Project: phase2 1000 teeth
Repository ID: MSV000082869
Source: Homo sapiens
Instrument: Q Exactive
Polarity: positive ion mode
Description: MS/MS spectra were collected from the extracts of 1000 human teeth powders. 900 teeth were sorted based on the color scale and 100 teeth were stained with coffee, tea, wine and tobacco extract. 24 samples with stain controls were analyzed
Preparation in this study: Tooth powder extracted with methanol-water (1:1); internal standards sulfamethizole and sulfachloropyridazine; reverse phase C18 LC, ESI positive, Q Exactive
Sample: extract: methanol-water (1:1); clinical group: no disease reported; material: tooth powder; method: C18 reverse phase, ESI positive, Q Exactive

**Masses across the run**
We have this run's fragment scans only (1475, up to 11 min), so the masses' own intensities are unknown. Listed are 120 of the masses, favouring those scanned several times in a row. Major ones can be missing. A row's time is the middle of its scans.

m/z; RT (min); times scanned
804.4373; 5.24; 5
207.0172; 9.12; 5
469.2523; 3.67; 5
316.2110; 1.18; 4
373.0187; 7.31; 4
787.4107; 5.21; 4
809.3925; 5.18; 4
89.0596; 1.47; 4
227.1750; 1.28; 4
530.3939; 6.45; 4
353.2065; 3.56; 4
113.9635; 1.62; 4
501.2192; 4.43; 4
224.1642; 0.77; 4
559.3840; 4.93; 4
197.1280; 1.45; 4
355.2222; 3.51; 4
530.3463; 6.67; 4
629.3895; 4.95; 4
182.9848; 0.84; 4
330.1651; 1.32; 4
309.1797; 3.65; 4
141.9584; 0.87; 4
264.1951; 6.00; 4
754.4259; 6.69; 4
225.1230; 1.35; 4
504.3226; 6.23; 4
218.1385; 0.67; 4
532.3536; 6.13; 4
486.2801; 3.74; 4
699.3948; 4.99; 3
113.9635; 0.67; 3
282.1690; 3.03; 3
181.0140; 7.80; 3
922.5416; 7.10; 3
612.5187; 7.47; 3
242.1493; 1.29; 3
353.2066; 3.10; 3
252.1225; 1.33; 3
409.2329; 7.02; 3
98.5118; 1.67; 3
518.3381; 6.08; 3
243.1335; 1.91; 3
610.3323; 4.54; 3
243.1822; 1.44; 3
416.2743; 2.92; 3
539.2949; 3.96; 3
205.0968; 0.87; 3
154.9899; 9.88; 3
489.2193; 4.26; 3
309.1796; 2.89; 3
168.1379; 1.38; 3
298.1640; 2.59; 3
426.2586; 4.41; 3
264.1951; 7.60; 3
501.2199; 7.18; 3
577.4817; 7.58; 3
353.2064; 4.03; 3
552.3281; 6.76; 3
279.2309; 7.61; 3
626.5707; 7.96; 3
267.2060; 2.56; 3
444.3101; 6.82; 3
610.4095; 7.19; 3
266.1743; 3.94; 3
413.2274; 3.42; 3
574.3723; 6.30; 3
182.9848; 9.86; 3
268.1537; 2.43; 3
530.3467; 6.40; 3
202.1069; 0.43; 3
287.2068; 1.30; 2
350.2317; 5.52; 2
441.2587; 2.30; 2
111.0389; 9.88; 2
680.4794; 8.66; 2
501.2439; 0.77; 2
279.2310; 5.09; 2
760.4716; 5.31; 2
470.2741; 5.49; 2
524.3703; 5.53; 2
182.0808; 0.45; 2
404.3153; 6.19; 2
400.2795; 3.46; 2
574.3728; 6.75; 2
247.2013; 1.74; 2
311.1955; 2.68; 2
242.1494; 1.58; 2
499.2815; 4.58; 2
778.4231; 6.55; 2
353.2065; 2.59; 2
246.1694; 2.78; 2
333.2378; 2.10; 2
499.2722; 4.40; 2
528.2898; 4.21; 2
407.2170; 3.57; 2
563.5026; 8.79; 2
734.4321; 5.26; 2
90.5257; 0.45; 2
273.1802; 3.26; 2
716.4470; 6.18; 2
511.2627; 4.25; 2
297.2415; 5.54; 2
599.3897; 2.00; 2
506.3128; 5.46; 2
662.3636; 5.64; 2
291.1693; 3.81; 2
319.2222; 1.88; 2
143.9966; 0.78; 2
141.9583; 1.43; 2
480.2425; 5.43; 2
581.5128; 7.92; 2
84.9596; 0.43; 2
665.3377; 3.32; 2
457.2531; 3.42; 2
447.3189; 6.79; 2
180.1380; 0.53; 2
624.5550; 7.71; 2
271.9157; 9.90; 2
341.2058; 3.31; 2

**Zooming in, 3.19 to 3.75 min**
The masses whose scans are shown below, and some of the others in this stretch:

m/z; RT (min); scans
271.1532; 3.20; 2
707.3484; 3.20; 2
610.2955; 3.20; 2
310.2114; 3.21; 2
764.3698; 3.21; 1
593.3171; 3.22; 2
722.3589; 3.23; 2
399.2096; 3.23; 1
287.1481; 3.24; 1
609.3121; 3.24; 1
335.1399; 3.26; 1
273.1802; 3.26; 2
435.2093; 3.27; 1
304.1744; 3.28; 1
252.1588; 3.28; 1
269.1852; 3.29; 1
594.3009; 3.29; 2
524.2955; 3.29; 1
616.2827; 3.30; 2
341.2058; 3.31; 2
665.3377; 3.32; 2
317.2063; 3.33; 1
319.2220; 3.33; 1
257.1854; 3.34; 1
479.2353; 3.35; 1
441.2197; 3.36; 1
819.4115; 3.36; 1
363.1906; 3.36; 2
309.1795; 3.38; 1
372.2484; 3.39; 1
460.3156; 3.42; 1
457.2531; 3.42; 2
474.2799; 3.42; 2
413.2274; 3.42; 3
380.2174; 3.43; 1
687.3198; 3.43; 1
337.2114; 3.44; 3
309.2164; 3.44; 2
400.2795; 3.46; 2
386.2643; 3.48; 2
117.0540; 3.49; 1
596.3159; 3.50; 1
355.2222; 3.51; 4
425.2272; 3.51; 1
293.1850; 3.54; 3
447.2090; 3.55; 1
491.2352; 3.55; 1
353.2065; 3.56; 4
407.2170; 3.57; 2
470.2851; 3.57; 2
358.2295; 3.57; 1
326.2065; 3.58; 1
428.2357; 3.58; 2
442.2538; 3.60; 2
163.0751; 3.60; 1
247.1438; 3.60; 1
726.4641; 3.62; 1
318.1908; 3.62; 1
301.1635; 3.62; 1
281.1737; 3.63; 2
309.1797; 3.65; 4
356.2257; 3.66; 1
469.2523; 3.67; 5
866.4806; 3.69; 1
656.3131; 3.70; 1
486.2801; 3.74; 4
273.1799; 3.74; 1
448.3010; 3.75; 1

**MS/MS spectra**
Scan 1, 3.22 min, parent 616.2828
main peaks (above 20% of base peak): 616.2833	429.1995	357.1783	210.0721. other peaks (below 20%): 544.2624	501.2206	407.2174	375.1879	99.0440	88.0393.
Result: C29H43N3NaO10+; most likely C29H43N3O10 as [M+Na]+. No structure assigned. Confidence 0.96. Class: Carboxylic acids and derivatives.
Assigned peaks:
- 616.2833 precursor
- 375.1879 C18H28N2NaO5+
- 357.1783 C18H26N2NaO4+
- 210.0721 C5H12N3O6+
- 99.0440 C5H7O2+
- 88.0393 C3H6NO2+

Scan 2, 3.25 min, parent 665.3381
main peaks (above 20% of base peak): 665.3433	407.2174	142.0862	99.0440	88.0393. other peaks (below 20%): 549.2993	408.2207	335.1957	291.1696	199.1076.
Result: Small ions: 142.0862 C7H12NO2+, 99.0440 C5H7O2+, 88.0393 C3H6NO2+.

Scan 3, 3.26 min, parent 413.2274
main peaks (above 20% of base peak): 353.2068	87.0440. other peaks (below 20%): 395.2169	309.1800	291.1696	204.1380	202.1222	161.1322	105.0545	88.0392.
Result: C20H33N2O7+; most likely C20H32N2O7 as [M+H]+. No structure assigned. Confidence 0.95. Class: Carboxylic acids and derivatives.
Assigned peaks:
- 353.2068 C18H29N2O5+ (C2H4O2 lost)
- 309.1800 C16H25N2O4+
- 291.1696 C16H23N2O3+
- 204.1380 C13H18NO+
- 105.0545 C4H9O3+
- 88.0392 C3H6NO2+
- 87.0440 C4H7O2+

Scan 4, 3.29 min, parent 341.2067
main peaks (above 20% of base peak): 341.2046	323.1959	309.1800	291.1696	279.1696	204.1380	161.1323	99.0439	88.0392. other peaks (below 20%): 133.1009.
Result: C17H29N2O5+; most likely C17H28N2O5 as [M+H]+. No structure assigned. Confidence 0.84.
Assigned peaks:
- 341.2046 precursor
- 323.1959 C17H27N2O4+ (H2O lost)
- 309.1800 C16H25N2O4+ (CH4O lost)
- 291.1696 C16H23N2O3+
- 279.1696 C15H23N2O3+ (C2H6O2 lost)
- 204.1380 C13H18NO+
- 161.1323 C12H17+
- 133.1009 C10H13+
- 99.0439 C5H7O2+
- 88.0392 C3H6NO2+

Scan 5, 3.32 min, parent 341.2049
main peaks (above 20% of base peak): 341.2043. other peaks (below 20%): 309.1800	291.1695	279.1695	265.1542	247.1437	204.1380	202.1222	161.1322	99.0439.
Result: Candidate ion formulas, none certain: C17H29N2O5+ 0.71. Top candidate: [M+H]+ of C17H28N2O5. Assuming C17H29N2O5+: fragment formulas: 309.1800 C16H25N2O4+, 291.1695 C16H23N2O3+, 279.1695 C15H23N2O3+, 265.1542 C14H21N2O3+, 247.1437 C14H19N2O2+, 204.1380 C13H18NO+, 161.1322 C12H17+, 99.0439 C5H7O2+. Neutral losses: CH4O to 309.1800.

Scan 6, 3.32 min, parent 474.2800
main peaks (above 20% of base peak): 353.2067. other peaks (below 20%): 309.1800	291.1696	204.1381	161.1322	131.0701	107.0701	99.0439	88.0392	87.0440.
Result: Tentative composition C22H40N3O8+. This ion alone may not settle the call. Confidence 0.52.
Assigned peaks:
- 353.2067 C18H29N2O5+
- 309.1800 C16H25N2O4+
- 131.0701 C6H11O3+
- 99.0439 C5H7O2+
- 88.0392 C3H6NO2+

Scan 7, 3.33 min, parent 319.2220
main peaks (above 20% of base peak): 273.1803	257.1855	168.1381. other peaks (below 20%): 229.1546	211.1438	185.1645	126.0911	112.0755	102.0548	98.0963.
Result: C15H31N2O5+; most likely C15H30N2O5 as [M+H]+. No structure assigned. Confidence 0.95. Class: Carboxylic acids and derivatives.
Assigned peaks:
- 273.1803 C13H25N2O4+ (C2H6O lost)
- 257.1855 C13H25N2O3+ (C2H6O2 lost)
- 229.1546 C11H21N2O3+ (C4H10O2 lost)
- 185.1645 C10H21N2O+
- 168.1381 C10H18NO+
- 126.0911 C7H12NO+
- 112.0755 C6H10NO+
- 102.0548 C4H8NO2+
- 98.0963 C6H12N+

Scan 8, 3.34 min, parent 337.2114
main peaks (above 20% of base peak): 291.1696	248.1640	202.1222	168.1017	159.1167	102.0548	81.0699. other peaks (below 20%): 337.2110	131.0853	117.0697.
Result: C18H29N2O4+; most likely C18H28N2O4 as [M+H]+. No structure assigned. Confidence 0.84.
Assigned peaks:
- 337.2110 precursor
- 291.1696 C16H23N2O3+ (C2H6O lost)
- 248.1640 C15H22NO2+ (C3H7NO2 lost)
- 202.1222 C13H16NO+
- 168.1017 C9H14NO2+
- 159.1167 C12H15+
- 131.0853 C10H11+
- 117.0697 C9H9+
- 102.0548 C4H8NO2+
- 81.0699 C6H9+

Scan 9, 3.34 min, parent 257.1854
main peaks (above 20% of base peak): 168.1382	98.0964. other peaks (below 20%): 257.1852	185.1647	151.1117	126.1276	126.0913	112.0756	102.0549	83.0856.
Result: The ion is C13H25N2O3+. Confidence 0.97.
Assigned peaks:
- 257.1852 precursor
- 185.1647 C10H21N2O+ (C3H4O2 lost)
- 168.1382 C10H18NO+ (C3H7NO2 lost)
- 151.1117 C10H15O+
- 126.1276 C8H16N+
- 126.0913 C7H12NO+
- 112.0756 C6H10NO+
- 102.0549 C4H8NO2+
- 98.0964 C6H12N+
- 83.0856 C6H11+

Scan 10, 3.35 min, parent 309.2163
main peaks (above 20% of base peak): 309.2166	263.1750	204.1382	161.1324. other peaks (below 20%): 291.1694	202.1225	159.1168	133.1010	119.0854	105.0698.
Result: Tentative composition C17H29N2O3+. Confidence 0.65.
Assigned peaks:
- 309.2166 precursor
- 263.1750 C15H23N2O2+ (C2H6O lost)
- 204.1382 C13H18NO+
- 161.1324 C12H17+
- 159.1168 C12H15+
- 133.1010 C10H13+
- 119.0854 C9H11+
- 105.0698 C8H9+

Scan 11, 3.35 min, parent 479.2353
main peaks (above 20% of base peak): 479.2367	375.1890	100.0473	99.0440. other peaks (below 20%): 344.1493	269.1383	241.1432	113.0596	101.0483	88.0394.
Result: Small ions: 113.0596 C6H9O2+, 99.0440 C5H7O2+, 88.0394 C3H6NO2+.

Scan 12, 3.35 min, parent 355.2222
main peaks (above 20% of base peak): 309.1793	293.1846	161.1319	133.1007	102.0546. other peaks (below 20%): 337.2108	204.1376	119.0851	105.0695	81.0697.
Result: The ion is C18H31N2O5+. Confidence 0.93.
Assigned peaks:
- 337.2108 C18H29N2O4+ (H2O lost)
- 309.1793 C16H25N2O4+ (C2H6O lost)
- 293.1846 C16H25N2O3+ (C2H6O2 lost)
- 204.1376 C13H18NO+
- 161.1319 C12H17+
- 133.1007 C10H13+
- 119.0851 C9H11+
- 105.0695 C8H9+
- 102.0546 C4H8NO2+
- 81.0697 C6H9+

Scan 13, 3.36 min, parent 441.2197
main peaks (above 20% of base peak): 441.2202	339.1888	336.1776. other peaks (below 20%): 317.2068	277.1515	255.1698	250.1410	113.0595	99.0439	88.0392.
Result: C19H34N2NaO8+; most likely C19H34N2O8 as [M+Na]+. No structure assigned. Confidence 0.96.
Assigned peaks:
- 441.2202 precursor
- 339.1888 C15H28N2NaO5+
- 336.1776 C16H27NNaO5+
- 250.1410 C12H21NNaO3+
- 113.0595 C6H9O2+
- 99.0439 C5H7O2+

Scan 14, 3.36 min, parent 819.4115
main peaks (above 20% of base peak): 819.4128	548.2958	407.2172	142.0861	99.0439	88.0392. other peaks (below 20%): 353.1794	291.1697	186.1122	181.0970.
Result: Small ions: 142.0861 C7H12NO2+, 99.0439 C5H7O2+, 88.0392 C3H6NO2+.

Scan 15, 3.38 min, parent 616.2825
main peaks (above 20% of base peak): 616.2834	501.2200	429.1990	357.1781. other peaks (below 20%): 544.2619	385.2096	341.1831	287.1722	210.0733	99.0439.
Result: C29H43N3NaO10+; most likely C29H43N3O10 as [M+Na]+. No structure assigned. Confidence 0.98. Class: Carboxylic acids and derivatives.
Assigned peaks:
- 616.2834 precursor
- 429.1990 C21H30N2NaO6+
- 385.2096 C20H30N2NaO4+
- 357.1781 C18H26N2NaO4+
- 341.1831 C18H26N2NaO3+
- 287.1722 C15H24N2NaO2+
- 210.0733 C8H13NNaO4+
- 99.0439 C5H7O2+

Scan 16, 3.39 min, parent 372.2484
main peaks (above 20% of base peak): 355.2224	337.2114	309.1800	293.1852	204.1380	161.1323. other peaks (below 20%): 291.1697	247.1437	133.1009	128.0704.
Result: Tentative composition C18H34N3O5+. Confidence 0.84.
Assigned peaks:
- 355.2224 C18H31N2O5+ (NH3 lost)
- 337.2114 C18H29N2O4+ (H2O + NH3 lost)
- 309.1800 C16H25N2O4+
- 293.1852 C16H25N2O3+
- 291.1697 C16H23N2O3+
- 204.1380 C13H18NO+
- 161.1323 C12H17+
- 133.1009 C10H13+
- 128.0704 C6H10NO2+

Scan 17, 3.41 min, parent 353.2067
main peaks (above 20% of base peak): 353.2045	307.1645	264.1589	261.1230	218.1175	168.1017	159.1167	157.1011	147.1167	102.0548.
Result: Tentative composition C18H29N2O5+. Confidence 0.65.
Assigned peaks:
- 353.2045 precursor
- 307.1645 C16H23N2O4+ (C2H6O lost)
- 264.1589 C15H22NO3+ (C3H7NO2 lost)
- 218.1175 C13H16NO2+
- 168.1017 C9H14NO2+
- 159.1167 C12H15+
- 157.1011 C12H13+
- 147.1167 C11H15+
- 102.0548 C4H8NO2+

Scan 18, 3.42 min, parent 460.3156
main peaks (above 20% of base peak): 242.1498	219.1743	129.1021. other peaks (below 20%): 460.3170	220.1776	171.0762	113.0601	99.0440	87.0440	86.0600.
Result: Tentative composition C26H42N3O4+. Confidence 0.64.
Assigned peaks:
- 460.3170 precursor
- 242.1498 C11H20N3O3+
- 219.1743 C15H23O+
- 171.0762 C7H11N2O3+
- 129.1021 C6H13N2O+
- 113.0601 C6H9O2+
- 99.0440 C5H7O2+
- 87.0440 C4H7O2+
- 86.0600 C4H8NO+

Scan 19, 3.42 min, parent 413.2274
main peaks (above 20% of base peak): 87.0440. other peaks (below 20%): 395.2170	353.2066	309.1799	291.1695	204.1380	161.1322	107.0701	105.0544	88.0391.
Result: C20H33N2O7+; most likely C20H32N2O7 as [M+H]+. No structure assigned. Confidence 0.95. Class: Carboxylic acids and derivatives.
Assigned peaks:
- 353.2066 C18H29N2O5+ (C2H4O2 lost)
- 309.1799 C16H25N2O4+
- 291.1695 C16H23N2O3+
- 204.1380 C13H18NO+
- 105.0544 C4H9O3+
- 88.0391 C3H6NO2+
- 87.0440 C4H7O2+

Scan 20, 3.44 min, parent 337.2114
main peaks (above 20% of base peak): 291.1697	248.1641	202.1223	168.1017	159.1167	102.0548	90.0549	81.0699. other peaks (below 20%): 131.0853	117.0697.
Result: C18H29N2O4+; most likely C18H28N2O4 as [M+H]+. No structure assigned. Confidence 0.84.
Assigned peaks:
- 291.1697 C16H23N2O3+ (C2H6O lost)
- 248.1641 C15H22NO2+ (C3H7NO2 lost)
- 202.1223 C13H16NO+
- 168.1017 C9H14NO2+
- 159.1167 C12H15+
- 131.0853 C10H11+
- 117.0697 C9H9+
- 102.0548 C4H8NO2+
- 90.0549 C3H8NO2+
- 81.0699 C6H9+

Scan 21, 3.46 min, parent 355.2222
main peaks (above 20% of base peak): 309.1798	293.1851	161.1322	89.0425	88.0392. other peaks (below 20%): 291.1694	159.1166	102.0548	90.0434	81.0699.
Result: Candidate ion formulas, none certain: C18H31N2O5+ 0.87. Top candidate: [M+H]+ of C18H30N2O5. Assuming C18H31N2O5+: fragments: 309.1798 C16H25N2O4+, 293.1851 C16H25N2O3+, 291.1694 C16H23N2O3+, 161.1322 C12H17+, 159.1166 C12H15+, 102.0548 C4H8NO2+, 88.0392 C3H6NO2+, 81.0699 C6H9+. Neutral losses: C2H6O to 309.1798.

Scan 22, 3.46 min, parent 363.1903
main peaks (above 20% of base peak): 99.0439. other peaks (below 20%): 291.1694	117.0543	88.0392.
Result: C19H27N2O5+; most likely C19H26N2O5 as [M+H]+. No structure assigned. Confidence 0.85.
Assigned peaks:
- 291.1694 C16H23N2O3+ (C3H4O2 lost)
- 117.0543 C5H9O3+
- 99.0439 C5H7O2+
- 88.0392 C3H6NO2+

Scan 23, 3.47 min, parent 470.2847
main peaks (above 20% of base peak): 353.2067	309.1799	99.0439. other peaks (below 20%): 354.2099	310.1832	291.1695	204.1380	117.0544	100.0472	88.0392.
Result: C23H40N3O7+; most likely C23H36N2O7 as [M+NH4]+. No structure assigned. Confidence 0.96. Class: Carboxylic acids and derivatives.
Assigned peaks:
- 353.2067 C18H29N2O5+
- 309.1799 C16H25N2O4+
- 291.1695 C16H23N2O3+
- 204.1380 C13H18NO+
- 117.0544 C5H9O3+
- 99.0439 C5H7O2+
- 88.0392 C3H6NO2+

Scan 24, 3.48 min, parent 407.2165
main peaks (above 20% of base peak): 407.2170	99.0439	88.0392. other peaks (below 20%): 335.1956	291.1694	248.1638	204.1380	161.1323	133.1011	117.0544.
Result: C21H31N2O6+; most likely C21H30N2O6 as [M+H]+. No structure assigned. Confidence 0.96.
Assigned peaks:
- 407.2170 precursor
- 335.1956 C18H27N2O4+ (C3H4O2 lost)
- 291.1694 C16H23N2O3+
- 99.0439 C5H7O2+
- 88.0392 C3H6NO2+

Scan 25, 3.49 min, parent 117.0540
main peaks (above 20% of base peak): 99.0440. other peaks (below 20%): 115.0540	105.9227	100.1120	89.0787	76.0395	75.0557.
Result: Tentative composition C5H9O3+. Possibly formed in the source. Confidence 0.84.
Assigned peaks:
- 99.0440 C5H7O2+ (H2O lost)

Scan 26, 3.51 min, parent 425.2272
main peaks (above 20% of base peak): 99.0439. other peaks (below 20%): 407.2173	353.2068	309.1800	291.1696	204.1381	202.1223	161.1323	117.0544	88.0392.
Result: The ion is C21H33N2O7+. This ion alone may not settle the call. Confidence 0.94.
Assigned peaks:
- 353.2068 C18H29N2O5+ (C3H4O2 lost)
- 309.1800 C16H25N2O4+
- 291.1696 C16H23N2O3+
- 204.1381 C13H18NO+
- 117.0544 C5H9O3+
- 99.0439 C5H7O2+
- 88.0392 C3H6NO2+

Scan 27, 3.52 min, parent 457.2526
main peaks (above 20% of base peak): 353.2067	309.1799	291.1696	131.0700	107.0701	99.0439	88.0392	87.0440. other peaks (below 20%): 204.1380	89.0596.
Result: Tentative composition C22H37N2O8+. Confidence 0.51.
Assigned peaks:
- 353.2067 C18H29N2O5+
- 309.1799 C16H25N2O4+
- 291.1696 C16H23N2O3+
- 204.1380 C13H18NO+
- 131.0700 C6H11O3+
- 107.0701 C4H11O3+
- 99.0439 C5H7O2+
- 89.0596 C4H9O2+
- 88.0392 C3H6NO2+
- 87.0440 C4H7O2+

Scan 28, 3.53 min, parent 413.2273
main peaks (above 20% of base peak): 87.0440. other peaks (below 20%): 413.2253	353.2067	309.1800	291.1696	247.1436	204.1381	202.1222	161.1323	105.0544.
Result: C20H33N2O7+; most likely C20H32N2O7 as [M+H]+. No structure assigned. Confidence 0.95. Class: Carboxylic acids and derivatives.
Assigned peaks:
- 413.2253 precursor
- 309.1800 C16H25N2O4+
- 247.1436 C14H19N2O2+
- 204.1381 C13H18NO+
- 87.0440 C4H7O2+

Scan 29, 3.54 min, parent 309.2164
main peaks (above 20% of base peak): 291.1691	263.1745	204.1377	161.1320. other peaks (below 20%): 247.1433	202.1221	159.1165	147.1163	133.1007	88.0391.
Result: Tentative composition C17H29N2O3+. Confidence 0.65.
Assigned peaks:
- 263.1745 C15H23N2O2+ (C2H6O lost)
- 247.1433 C14H19N2O2+
- 204.1377 C13H18NO+
- 161.1320 C12H17+
- 159.1165 C12H15+
- 147.1163 C11H15+
- 133.1007 C10H13+
- 88.0391 C3H6NO2+

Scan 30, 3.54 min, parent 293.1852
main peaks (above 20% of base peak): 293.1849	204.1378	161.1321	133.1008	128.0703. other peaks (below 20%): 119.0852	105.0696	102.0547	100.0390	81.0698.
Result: Tentative composition C16H25N2O3+. Confidence 0.56.
Assigned peaks:
- 293.1849 precursor
- 204.1378 C13H18NO+ (C3H7NO2 lost)
- 161.1321 C12H17+
- 133.1008 C10H13+
- 128.0703 C6H10NO2+
- 119.0852 C9H11+
- 105.0696 C8H9+
- 102.0547 C4H8NO2+
- 100.0390 C4H6NO2+
- 81.0698 C6H9+

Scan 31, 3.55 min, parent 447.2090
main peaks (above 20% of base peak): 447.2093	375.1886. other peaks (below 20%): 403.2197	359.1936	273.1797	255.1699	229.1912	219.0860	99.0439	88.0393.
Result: C21H32N2NaO7+; most likely C21H32N2O7 as [M+Na]+. No structure assigned. Confidence 0.90. Class: Carboxylic acids and derivatives. This ion alone may not settle the call.
Assigned peaks:
- 447.2093 precursor
- 403.2197 C20H32N2NaO5+ (CO2 lost)
- 375.1886 C18H28N2NaO5+ (C3H4O2 lost)
- 359.1936 C18H28N2NaO4+ (C3H4O3 lost)
- 255.1699 C13H23N2O3+
- 88.0393 C3H6NO2+

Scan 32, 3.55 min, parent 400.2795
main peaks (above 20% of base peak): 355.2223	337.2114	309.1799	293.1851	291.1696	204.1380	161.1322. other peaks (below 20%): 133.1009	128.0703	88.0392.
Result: Neutral losses: C2H7N to 355.2223. Small ions: 161.1322 C12H17+, 133.1009 C10H13+, 88.0392 C3H6NO2+.

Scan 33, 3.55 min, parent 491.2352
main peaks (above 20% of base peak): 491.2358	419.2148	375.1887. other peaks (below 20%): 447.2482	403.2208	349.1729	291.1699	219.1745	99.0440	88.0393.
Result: Tentative composition C23H36N2NaO8+. Confidence 0.81.
Assigned peaks:
- 491.2358 precursor
- 375.1887 C18H28N2NaO5+

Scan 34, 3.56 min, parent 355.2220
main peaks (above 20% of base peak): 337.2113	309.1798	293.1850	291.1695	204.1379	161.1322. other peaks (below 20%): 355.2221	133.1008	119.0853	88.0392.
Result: The ion is C18H31N2O5+. Confidence 0.93.
Assigned peaks:
- 355.2221 precursor
- 337.2113 C18H29N2O4+ (H2O lost)
- 309.1798 C16H25N2O4+ (C2H6O lost)
- 293.1850 C16H25N2O3+ (C2H6O2 lost)
- 291.1695 C16H23N2O3+
- 204.1379 C13H18NO+
- 161.1322 C12H17+
- 133.1008 C10H13+
- 119.0853 C9H11+
- 88.0392 C3H6NO2+

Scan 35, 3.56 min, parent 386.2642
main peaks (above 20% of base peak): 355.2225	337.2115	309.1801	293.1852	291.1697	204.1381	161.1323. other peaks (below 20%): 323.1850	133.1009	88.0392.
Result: Tentative composition C19H36N3O5+. Confidence 0.63.
Assigned peaks:
- 355.2225 C18H31N2O5+ (CH5N lost)
- 337.2115 C18H29N2O4+
- 309.1801 C16H25N2O4+
- 293.1852 C16H25N2O3+
- 291.1697 C16H23N2O3+
- 204.1381 C13H18NO+
- 161.1323 C12H17+
- 133.1009 C10H13+
- 88.0392 C3H6NO2+

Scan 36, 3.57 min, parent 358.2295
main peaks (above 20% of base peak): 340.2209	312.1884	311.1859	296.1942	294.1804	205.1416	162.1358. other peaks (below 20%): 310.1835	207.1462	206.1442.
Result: Neutral losses: C2H6O to 312.1884.

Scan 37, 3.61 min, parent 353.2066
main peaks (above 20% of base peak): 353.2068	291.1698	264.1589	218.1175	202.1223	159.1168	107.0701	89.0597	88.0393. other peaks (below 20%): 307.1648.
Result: The ion is C18H29N2O5+. Confidence 0.99.
Assigned peaks:
- 353.2068 precursor
- 307.1648 C16H23N2O4+ (C2H6O lost)
- 291.1698 C16H23N2O3+ (C2H6O2 lost)
- 264.1589 C15H22NO3+ (C3H7NO2 lost)
- 218.1175 C13H16NO2+
- 202.1223 C13H16NO+
- 159.1168 C12H15+
- 107.0701 C4H11O3+
- 88.0393 C3H6NO2+

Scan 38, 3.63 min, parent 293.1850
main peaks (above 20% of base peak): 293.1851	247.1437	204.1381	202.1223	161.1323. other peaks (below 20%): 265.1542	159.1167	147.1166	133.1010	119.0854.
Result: Tentative composition C16H25N2O3+. Confidence 0.56.
Assigned peaks:
- 293.1851 precursor
- 265.1542 C14H21N2O3+ (C2H4 lost)
- 247.1437 C14H19N2O2+ (C2H6O lost)
- 204.1381 C13H18NO+ (C3H7NO2 lost)
- 202.1223 C13H16NO+ (C3H9NO2 lost)
- 161.1323 C12H17+
- 159.1167 C12H15+
- 147.1166 C11H15+
- 133.1010 C10H13+
- 119.0854 C9H11+

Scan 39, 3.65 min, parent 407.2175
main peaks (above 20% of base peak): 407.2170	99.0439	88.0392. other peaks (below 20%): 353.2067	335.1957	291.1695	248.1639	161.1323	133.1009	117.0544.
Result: C21H31N2O6+; most likely C21H30N2O6 as [M+H]+. No structure assigned. Confidence 0.96.
Assigned peaks:
- 407.2170 precursor
- 335.1957 C18H27N2O4+ (C3H4O2 lost)
- 291.1695 C16H23N2O3+
- 248.1639 C15H22NO2+
- 117.0544 C5H9O3+
- 99.0439 C5H7O2+
- 88.0392 C3H6NO2+

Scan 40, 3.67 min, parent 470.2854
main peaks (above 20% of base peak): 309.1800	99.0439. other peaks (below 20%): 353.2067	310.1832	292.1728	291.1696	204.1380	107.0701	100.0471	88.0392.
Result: C23H40N3O7+; most likely C23H36N2O7 as [M+NH4]+. No structure assigned. Confidence 0.96. Class: Carboxylic acids and derivatives.
Assigned peaks:
- 353.2067 C18H29N2O5+
- 309.1800 C16H25N2O4+
- 291.1696 C16H23N2O3+
- 204.1380 C13H18NO+
- 99.0439 C5H7O2+
- 88.0392 C3H6NO2+

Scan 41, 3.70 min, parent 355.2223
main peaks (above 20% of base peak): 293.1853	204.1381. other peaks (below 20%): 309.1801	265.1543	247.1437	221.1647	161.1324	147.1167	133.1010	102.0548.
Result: C18H31N2O5+; most likely C18H30N2O5 as [M+H]+. No structure assigned. Confidence 0.91.
Assigned peaks:
- 309.1801 C16H25N2O4+ (C2H6O lost)
- 293.1853 C16H25N2O3+ (C2H6O2 lost)
- 265.1543 C14H21N2O3+ (C4H10O2 lost)
- 221.1647 C13H21N2O+
- 204.1381 C13H18NO+
- 161.1324 C12H17+
- 147.1167 C11H15+
- 133.1010 C10H13+

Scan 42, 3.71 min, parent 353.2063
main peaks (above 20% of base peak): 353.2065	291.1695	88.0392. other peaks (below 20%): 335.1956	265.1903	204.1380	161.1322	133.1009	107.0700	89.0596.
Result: The ion is C18H29N2O5+. Confidence 0.99.
Assigned peaks:
- 353.2065 precursor
- 335.1956 C18H27N2O4+ (H2O lost)
- 291.1695 C16H23N2O3+ (C2H6O2 lost)
- 265.1903 C15H25N2O2+ (C3H4O3 lost)
- 204.1380 C13H18NO+
- 161.1322 C12H17+
- 133.1009 C10H13+
- 107.0700 C4H11O3+
- 88.0392 C3H6NO2+

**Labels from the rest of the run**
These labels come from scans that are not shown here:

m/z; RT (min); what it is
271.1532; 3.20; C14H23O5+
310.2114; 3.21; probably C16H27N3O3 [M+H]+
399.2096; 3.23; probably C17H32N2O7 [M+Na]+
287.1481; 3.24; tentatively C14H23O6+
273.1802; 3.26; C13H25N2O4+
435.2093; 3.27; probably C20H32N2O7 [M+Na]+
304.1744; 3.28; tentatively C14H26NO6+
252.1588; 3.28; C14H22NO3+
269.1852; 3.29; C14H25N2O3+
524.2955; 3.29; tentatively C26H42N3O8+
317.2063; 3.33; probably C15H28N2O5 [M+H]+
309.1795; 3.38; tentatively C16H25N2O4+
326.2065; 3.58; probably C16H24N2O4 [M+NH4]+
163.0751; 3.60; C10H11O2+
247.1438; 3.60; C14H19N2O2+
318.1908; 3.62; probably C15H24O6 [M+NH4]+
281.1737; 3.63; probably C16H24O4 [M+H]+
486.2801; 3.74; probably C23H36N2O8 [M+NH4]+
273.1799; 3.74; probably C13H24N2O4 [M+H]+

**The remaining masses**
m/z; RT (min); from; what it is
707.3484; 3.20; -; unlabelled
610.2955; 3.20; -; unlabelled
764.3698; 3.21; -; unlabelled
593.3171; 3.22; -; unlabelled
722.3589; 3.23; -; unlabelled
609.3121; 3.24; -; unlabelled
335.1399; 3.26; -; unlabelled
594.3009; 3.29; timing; probably [M+H]+ of the molecule that gives 616.2827 (C29H43N3O10)
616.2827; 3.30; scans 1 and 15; probably C29H43N3O10 [M+Na]+
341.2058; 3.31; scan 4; probably C17H28N2O5 [M+H]+
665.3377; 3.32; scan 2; unlabelled
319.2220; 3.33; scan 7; probably C15H30N2O5 [M+H]+
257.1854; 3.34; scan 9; C13H25N2O3+
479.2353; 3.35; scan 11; unlabelled
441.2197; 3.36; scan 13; probably C19H34N2O8 [M+Na]+
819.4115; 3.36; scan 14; unlabelled
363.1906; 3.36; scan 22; probably C19H26N2O5 [M+H]+
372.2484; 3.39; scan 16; tentatively C18H34N3O5+
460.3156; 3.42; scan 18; tentatively C26H42N3O4+
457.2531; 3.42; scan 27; tentatively C22H37N2O8+
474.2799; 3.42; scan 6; tentatively C22H40N3O8+
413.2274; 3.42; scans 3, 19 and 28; probably C20H32N2O7 [M+H]+
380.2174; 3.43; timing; probably [M+NH4]+ of the molecule that gives 363.1906 (C19H26N2O5)
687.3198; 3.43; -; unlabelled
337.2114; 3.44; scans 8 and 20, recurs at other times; probably C18H28N2O4 [M+H]+ (perhaps background, or a peak's tail)
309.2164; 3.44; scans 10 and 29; tentatively C17H29N2O3+
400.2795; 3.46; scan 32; unlabelled
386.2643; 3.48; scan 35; tentatively C19H36N3O5+
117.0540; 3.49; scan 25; tentatively C5H9O3+
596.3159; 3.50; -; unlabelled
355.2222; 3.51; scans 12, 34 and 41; probably C18H30N2O5 [M+H]+
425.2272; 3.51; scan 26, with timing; probably [M+H]+ of the molecule that gives 447.2090 (C21H32N2O7)
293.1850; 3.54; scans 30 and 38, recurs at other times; tentatively C16H25N2O3+ (perhaps background, or a peak's tail)
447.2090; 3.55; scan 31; probably C21H32N2O7 [M+Na]+
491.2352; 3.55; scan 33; tentatively C23H36N2NaO8+
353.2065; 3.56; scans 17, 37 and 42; tentatively C18H29N2O5+
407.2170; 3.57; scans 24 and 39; probably C21H30N2O6 [M+H]+
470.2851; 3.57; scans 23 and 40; probably C23H36N2O7 [M+NH4]+
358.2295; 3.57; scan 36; unlabelled
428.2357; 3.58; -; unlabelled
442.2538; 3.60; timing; probably [M+NH4]+ of the molecule that gives 447.2090 (C21H32N2O7)
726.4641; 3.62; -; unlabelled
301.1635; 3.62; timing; probably [M+H]+ of the molecule that gives 318.1908 (C15H24O6)
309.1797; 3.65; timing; probably [M+H]+ of the molecule that gives 326.2065 (C16H24N2O4)
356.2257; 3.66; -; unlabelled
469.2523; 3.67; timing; probably [M+H]+ of the molecule that gives 486.2801 (C23H36N2O8)
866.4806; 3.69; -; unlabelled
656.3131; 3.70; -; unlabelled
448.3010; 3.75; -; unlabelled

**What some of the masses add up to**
- At 3.30 min, 2 masses probably come from one molecule, C29H43N3O10: 616.2827 [M+Na]+ and 594.3009 [M+H]+.
- At 3.36 min, 2 masses probably come from one molecule, C19H26N2O5: 363.1906 [M+H]+ and 380.2174 [M+NH4]+.
- At 3.55 min, 3 masses probably come from one molecule, C21H32N2O7: 447.2090 [M+Na]+, 425.2272 [M+H]+ and 442.2538 [M+NH4]+.
- At 3.58 min, 2 masses probably come from one molecule, C16H24N2O4: 326.2065 [M+NH4]+ and 309.1797 [M+H]+.
- At 3.62 min, 2 masses probably come from one molecule, C15H24O6: 318.1908 [M+NH4]+ and 301.1635 [M+H]+.
- At 3.74 min, 2 masses probably come from one molecule, C23H36N2O8: 486.2801 [M+NH4]+ and 469.2523 [M+H]+.